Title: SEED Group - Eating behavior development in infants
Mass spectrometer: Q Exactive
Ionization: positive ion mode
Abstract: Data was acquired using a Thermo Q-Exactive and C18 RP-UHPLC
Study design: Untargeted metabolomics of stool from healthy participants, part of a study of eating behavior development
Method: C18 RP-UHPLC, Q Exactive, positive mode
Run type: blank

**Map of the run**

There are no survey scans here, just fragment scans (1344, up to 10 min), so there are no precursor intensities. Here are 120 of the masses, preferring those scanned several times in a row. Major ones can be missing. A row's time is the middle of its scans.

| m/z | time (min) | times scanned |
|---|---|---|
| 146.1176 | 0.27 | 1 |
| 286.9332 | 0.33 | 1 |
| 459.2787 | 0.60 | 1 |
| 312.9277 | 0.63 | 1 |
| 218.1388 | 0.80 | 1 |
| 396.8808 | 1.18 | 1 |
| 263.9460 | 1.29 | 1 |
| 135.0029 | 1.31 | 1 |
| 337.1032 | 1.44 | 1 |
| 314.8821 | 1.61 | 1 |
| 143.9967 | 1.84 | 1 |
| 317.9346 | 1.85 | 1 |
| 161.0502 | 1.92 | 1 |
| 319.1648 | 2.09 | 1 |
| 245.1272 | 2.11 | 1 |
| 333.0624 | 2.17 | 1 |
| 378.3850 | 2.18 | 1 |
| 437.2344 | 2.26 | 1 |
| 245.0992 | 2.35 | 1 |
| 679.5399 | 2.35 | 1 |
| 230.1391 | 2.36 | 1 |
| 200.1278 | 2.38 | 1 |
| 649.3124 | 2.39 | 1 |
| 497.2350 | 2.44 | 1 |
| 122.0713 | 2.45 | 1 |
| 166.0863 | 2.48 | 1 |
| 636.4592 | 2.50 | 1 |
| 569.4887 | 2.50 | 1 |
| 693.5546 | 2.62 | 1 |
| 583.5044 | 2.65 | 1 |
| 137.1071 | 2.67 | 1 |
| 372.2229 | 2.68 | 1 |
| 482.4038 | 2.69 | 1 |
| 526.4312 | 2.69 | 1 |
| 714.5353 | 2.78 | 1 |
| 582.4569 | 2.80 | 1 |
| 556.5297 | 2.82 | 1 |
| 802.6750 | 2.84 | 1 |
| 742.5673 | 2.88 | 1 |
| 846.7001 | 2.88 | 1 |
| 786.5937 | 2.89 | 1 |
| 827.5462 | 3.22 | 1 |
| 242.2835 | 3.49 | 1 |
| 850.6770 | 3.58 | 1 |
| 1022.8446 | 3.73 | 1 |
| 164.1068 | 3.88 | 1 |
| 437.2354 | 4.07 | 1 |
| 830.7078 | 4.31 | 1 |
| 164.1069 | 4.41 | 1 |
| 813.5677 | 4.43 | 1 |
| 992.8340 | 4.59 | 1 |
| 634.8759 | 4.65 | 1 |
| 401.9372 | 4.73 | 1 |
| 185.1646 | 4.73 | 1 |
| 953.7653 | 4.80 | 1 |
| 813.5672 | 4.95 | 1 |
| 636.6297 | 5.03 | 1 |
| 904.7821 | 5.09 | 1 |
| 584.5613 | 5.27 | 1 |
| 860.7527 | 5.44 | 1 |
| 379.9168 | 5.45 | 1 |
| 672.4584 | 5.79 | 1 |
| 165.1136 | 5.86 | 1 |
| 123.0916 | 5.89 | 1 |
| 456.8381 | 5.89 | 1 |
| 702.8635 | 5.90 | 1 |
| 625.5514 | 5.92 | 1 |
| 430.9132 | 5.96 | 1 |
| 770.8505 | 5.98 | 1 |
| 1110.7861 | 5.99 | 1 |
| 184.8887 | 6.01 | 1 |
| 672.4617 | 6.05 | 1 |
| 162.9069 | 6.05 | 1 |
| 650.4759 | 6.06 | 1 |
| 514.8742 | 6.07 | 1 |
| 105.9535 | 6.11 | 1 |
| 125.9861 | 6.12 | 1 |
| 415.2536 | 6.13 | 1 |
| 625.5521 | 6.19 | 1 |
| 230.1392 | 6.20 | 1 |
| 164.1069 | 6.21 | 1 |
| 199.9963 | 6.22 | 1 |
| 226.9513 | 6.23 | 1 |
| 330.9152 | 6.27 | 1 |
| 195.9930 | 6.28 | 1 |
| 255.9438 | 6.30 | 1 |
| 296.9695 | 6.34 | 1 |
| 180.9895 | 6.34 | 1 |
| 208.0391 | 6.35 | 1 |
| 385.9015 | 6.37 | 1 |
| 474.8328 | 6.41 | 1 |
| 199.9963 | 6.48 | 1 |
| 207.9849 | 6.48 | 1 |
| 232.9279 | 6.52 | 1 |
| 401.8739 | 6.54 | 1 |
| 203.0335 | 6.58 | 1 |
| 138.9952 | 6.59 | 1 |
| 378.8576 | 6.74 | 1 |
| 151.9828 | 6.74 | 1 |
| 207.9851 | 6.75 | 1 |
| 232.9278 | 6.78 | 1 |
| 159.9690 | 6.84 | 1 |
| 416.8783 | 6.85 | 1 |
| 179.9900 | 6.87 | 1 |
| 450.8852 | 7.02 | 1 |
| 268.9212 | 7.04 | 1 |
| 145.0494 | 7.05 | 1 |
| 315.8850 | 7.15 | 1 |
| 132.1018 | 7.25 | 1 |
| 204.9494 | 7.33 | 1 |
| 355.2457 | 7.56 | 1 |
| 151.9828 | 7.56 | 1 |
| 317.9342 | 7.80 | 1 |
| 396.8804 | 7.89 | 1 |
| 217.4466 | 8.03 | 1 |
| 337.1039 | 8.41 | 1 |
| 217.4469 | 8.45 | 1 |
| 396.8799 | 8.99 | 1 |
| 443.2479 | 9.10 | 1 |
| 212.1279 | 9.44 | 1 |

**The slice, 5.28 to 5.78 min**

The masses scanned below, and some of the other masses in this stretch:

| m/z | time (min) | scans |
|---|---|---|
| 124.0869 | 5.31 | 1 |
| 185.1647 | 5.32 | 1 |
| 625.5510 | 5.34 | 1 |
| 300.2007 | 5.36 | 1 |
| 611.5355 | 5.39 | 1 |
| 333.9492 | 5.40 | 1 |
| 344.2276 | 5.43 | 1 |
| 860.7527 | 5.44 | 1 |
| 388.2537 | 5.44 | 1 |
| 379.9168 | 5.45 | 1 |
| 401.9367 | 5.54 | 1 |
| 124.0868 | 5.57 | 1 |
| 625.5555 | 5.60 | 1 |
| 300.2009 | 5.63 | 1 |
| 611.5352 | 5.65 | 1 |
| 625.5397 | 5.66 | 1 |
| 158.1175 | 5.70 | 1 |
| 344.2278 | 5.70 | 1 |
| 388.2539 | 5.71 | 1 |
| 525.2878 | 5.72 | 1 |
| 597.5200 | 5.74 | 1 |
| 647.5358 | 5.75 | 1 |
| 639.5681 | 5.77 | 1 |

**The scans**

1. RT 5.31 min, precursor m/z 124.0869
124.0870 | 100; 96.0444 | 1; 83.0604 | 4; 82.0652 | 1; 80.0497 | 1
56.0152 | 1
Peaks explained: 83.0604 C4H7N2+, 82.0652 C5H8N+, 80.0497 C5H6N+. The ion is C6H10N3+. Confidence 1.00.

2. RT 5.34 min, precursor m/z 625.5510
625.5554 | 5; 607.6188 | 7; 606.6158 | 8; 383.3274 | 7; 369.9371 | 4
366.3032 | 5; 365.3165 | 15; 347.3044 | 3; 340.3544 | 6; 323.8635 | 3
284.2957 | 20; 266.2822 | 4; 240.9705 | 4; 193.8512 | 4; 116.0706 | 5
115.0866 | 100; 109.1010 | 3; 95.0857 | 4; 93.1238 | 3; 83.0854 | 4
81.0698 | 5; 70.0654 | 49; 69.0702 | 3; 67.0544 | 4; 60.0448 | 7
Fragments: 383.3274 C22H43N2O3+, 365.3165 C22H41N2O2+, 284.2957 C18H38NO+, 115.0866 C5H11N2O+, 70.0654 C4H8N+, 60.0448 C2H6NO+. Ion C37H73N2O5+, likely [M+H]+ of C37H72N2O5; structure open. Confidence 0.95. Likely class: Carboxylic acids and derivatives.
Ranked candidates for C37H72N2O5 [M+H]+:
  Ornithine-containing lipid, CC(C)CCCCCCCCCCCC(=O)OC(CCCCCCCCCCCC(C)C)CC(=O)NC(CCCN)C(=O)O (19%)
  CCCCCCCCCCCCCCC(CC(=O)NC(CCCN)C(=O)O)OC(=O)CCCCCCCCCCCC(C)C (in silico) (5%)
  something else (76%)

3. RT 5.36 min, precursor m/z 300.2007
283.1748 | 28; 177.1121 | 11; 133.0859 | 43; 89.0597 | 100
Assigned product ions: 283.1748 C12H27O7+, 133.0859 C6H13O3+, 89.0597 C4H9O2+. Hexaethylene glycol, OCCOCCOCCOCCOCCOCCO; C12H26O7, [M+NH4]+. No standard was run. Confidence 0.94.
Ranked candidates for C12H26O7 [M+NH4]+:
  Hexaethylene glycol, OCCOCCOCCOCCOCCOCCO (94%)
  something else (6%)

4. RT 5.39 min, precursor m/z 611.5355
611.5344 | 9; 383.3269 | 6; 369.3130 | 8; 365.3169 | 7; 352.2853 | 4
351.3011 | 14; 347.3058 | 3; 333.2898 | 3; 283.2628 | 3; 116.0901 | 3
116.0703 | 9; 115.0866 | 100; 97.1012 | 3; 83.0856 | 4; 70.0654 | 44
Fragment formulas: 351.3011 C21H39N2O2+, 115.0866 C5H11N2O+, 70.0654 C4H8N+. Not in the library, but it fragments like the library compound (CCCCCCCCCCCCCCC(=O)OC(CCCCCCC)CCCCCCC(=O)NC(CCCN)C(=O)O) offset by +14.0157 = +CH2. 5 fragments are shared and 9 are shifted. So [M+H]+ of C36H70N2O5. Suggests one more CH2 (methylated form or homolog). Treat the relationship as a lead only.

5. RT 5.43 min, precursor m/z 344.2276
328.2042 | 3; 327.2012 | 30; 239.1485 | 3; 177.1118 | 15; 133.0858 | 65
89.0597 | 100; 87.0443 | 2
Assigned ions: 327.2012 C14H31O8+, 177.1118 C8H17O4+, 133.0858 C6H13O3+, 89.0597 C4H9O2+. heptaethylene glycol, OCCOCCOCCOCCOCCOCCOCCO; C14H30O8, [M+NH4]+. No standard was run. Confidence 0.96.
Ranked candidates for C14H30O8 [M+NH4]+:
  heptaethylene glycol, OCCOCCOCCOCCOCCOCCOCCO (96%)
  something else (4%)

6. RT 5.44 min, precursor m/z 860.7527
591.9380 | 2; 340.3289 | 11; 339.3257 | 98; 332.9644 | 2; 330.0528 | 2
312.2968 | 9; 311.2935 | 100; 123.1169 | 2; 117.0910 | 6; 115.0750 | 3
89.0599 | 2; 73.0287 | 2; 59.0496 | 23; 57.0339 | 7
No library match. No confident formula. Fragments with one fitting formula: 117.0910 C6H13O2+, 59.0496 C3H7O+, 57.0339 C3H5O+.

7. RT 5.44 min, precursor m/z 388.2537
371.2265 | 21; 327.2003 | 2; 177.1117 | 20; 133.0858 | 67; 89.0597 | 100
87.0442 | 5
Assigned product ions: 371.2265 C16H35O9+, 177.1117 C8H17O4+, 133.0858 C6H13O3+, 89.0597 C4H9O2+. Octaethylene glycol, OCCOCCOCCOCCOCCOCCOCCOCCO; C16H34O9, [M+NH4]+. No standard was run. Confidence 0.90.
Ranked candidates for C16H34O9 [M+NH4]+:
  Octaethylene glycol, OCCOCCOCCOCCOCCOCCOCCOCCO (90%)
  something else (10%)

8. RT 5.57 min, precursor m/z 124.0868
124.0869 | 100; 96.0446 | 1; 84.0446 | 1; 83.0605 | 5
The ion is C6H10N3+. Confidence 0.99.

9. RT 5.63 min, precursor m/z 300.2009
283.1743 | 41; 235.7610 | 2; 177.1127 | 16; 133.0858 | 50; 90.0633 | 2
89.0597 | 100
Assigned product ions: 283.1743 C12H27O7+, 133.0858 C6H13O3+, 89.0597 C4H9O2+. Hexaethylene glycol, OCCOCCOCCOCCOCCOCCO; C12H26O7, [M+NH4]+. No standard was run. Confidence 0.94.
Ranked candidates for C12H26O7 [M+NH4]+:
  Hexaethylene glycol, OCCOCCOCCOCCOCCOCCO (94%)
  something else (6%)

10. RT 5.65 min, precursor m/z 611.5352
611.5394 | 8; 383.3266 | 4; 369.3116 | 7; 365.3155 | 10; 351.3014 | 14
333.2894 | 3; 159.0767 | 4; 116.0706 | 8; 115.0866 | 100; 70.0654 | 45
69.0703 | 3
Peaks explained: 351.3014 C21H39N2O2+, 115.0866 C5H11N2O+, 70.0654 C4H8N+. Level 3: related to the [M+H]+ ion of a known compound, CCCCCCCCCCCCCCC(=O)OC(CCCCCCC)CCCCCCC(=O)NC(CCCN)C(=O)O, with +CH2 (+14.0157 Da). 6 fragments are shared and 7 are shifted. Likely C36H70N2O5, observed as [M+H]+. Suggests one more CH2 (methylated form or homolog). The formula is firmer than the structure.

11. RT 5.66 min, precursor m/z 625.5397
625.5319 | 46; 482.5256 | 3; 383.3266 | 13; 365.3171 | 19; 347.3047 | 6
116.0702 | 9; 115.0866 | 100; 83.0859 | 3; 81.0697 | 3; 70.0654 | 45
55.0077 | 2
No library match. No confident formula. Fragments with one fitting formula: 116.0702 C5H10NO2+, 115.0866 C5H11N2O+, 70.0654 C4H8N+. Often a marker: 70.0654 (proline immonium); isomers are possible.

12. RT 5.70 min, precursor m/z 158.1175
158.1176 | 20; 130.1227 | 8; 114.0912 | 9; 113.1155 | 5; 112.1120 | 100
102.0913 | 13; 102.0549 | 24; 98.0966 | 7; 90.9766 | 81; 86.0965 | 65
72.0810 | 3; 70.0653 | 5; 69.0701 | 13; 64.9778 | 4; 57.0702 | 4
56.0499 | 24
Fragment formulas: 112.1120 C7H14N+, 102.0549 C4H8NO2+, 86.0965 C5H12N+, 56.0499 C3H6N+. Ion C8H16NO2+, likely [M+H]+ of C8H15NO2; structure open. Confidence 0.90.
Ranked candidates for C8H15NO2 [M+H]+:
  2-(ethenylamino)-4-methylpentanoic acid, C=CNC(CC(C)C)C(=O)O (7%)
  2-methyl-4-(2-methylpropyl)-1,3-oxazolidin-5-one, CC(C)CC1NC(C)OC1=O (7%)
  something else (86%)

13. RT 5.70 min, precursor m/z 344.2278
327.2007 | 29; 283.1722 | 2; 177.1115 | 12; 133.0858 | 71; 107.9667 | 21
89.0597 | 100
Fragment formulas: 327.2007 C14H31O8+, 133.0858 C6H13O3+, 89.0597 C4H9O2+. heptaethylene glycol, OCCOCCOCCOCCOCCOCCOCCO; C14H30O8, [M+NH4]+. No standard was run. Confidence 0.95.
Ranked candidates for C14H30O8 [M+NH4]+:
  heptaethylene glycol, OCCOCCOCCOCCOCCOCCOCCO (95%)
  something else (5%)

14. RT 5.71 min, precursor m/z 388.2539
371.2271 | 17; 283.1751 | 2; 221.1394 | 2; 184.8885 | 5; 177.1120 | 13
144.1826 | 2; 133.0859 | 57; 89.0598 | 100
Fragment formulas: 371.2271 C16H35O9+, 177.1120 C8H17O4+, 133.0859 C6H13O3+, 89.0598 C4H9O2+. Octaethylene glycol, OCCOCCOCCOCCOCCOCCOCCOCCO; C16H34O9, [M+NH4]+. No standard was run. Confidence 0.90.
Ranked candidates for C16H34O9 [M+NH4]+:
  Octaethylene glycol, OCCOCCOCCOCCOCCOCCOCCOCCO (90%)
  something else (10%)

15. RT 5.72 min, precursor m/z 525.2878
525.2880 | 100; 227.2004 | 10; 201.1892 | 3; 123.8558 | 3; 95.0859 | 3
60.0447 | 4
Likely undecaethylene glycol, OCCOCCOCCOCCOCCOCCOCCOCCOCCOCCOCCO (C22H46O12, [M+Na]+). Another ion of the same compound would help confirm this. Confidence 0.76.

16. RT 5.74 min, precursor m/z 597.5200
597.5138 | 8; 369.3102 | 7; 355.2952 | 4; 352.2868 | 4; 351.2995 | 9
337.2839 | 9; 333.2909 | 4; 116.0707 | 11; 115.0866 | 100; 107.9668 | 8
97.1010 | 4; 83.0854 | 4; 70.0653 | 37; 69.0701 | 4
Ion C35H69N2O5+, likely [M+H]+ of C35H68N2O5; structure open. Confidence 0.98.
Ranked candidates for C35H68N2O5 [M+H]+:
  CCCCCCCCCCCCC(CC(=O)NC(CCCN)C(=O)O)OC(=O)CCCCCCCCCCCC(C)C (in silico) (10%)
  CC(C)CCCCCCCCCCCC(=O)OC(CCCCCCCCCC(C)C)CC(=O)NC(CCCN)C(=O)O (in silico) (5%)
  CCCCCCCCCCCCCCC(=O)OC(CCCCCCC)CCCCCCC(=O)NC(CCCN)C(=O)O (3%)
  5-amino-2-(9-undecanoyloxynonadecanoylamino)pentanoic acid, CCCCCCCCCCC(=O)OC(CCCCCCCCCC)CCCCCCCC(=O)NC(CCCN)C(=O)O (3%)
  something else (79%)

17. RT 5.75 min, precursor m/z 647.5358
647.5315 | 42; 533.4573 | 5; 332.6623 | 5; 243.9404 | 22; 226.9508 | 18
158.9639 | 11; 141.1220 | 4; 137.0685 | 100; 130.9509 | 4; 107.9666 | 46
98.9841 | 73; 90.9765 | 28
Likely inorganic or metal-containing ion. Confidence 0.65.

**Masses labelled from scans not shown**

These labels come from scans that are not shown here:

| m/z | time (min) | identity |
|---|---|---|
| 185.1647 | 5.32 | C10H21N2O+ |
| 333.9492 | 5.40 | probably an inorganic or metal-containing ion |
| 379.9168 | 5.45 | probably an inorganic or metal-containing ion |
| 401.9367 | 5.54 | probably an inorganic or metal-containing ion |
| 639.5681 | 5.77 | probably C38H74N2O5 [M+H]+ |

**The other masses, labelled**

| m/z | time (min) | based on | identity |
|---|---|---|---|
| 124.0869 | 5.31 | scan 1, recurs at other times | C6H10N3+ (perhaps background, or a peak's tail) |
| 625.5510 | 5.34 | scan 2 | probably C37H72N2O5 [M+H]+ |
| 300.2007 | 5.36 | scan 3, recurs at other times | Hexaethylene glycol, C12H26O7 [M+NH4]+, usually a lab contaminant (perhaps background, or a peak's tail) |
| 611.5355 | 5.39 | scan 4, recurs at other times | probably C36H70N2O5 [M+H]+ (perhaps background, or a peak's tail) |
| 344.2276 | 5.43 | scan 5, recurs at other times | heptaethylene glycol, C14H30O8 [M+NH4]+, usually a lab contaminant (perhaps background, or a peak's tail) |
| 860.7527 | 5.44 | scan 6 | unknown |
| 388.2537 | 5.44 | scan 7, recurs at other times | Octaethylene glycol, C16H34O9 [M+NH4]+, usually a lab contaminant (perhaps background, or a peak's tail) |
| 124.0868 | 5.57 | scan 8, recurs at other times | C6H10N3+ (perhaps background, or a peak's tail) |
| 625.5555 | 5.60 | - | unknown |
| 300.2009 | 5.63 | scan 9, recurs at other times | Hexaethylene glycol, C12H26O7 [M+NH4]+, usually a lab contaminant (perhaps background, or a peak's tail) |
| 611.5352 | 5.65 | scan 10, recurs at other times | probably C36H70N2O5 [M+H]+ (perhaps background, or a peak's tail) |
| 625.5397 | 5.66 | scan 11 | unknown |
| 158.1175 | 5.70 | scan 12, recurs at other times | probably C8H15NO2 [M+H]+ (perhaps background, or a peak's tail) |
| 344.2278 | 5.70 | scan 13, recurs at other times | heptaethylene glycol, C14H30O8 [M+NH4]+, usually a lab contaminant (perhaps background, or a peak's tail) |
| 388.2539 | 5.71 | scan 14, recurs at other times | Octaethylene glycol, C16H34O9 [M+NH4]+, usually a lab contaminant (perhaps background, or a peak's tail) |
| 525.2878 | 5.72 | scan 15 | likely undecaethylene glycol, C22H46O12 [M+Na]+, usually a lab contaminant |
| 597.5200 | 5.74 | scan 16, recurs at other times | probably C35H68N2O5 [M+H]+ (perhaps background, or a peak's tail) |
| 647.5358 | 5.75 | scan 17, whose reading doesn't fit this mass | unknown |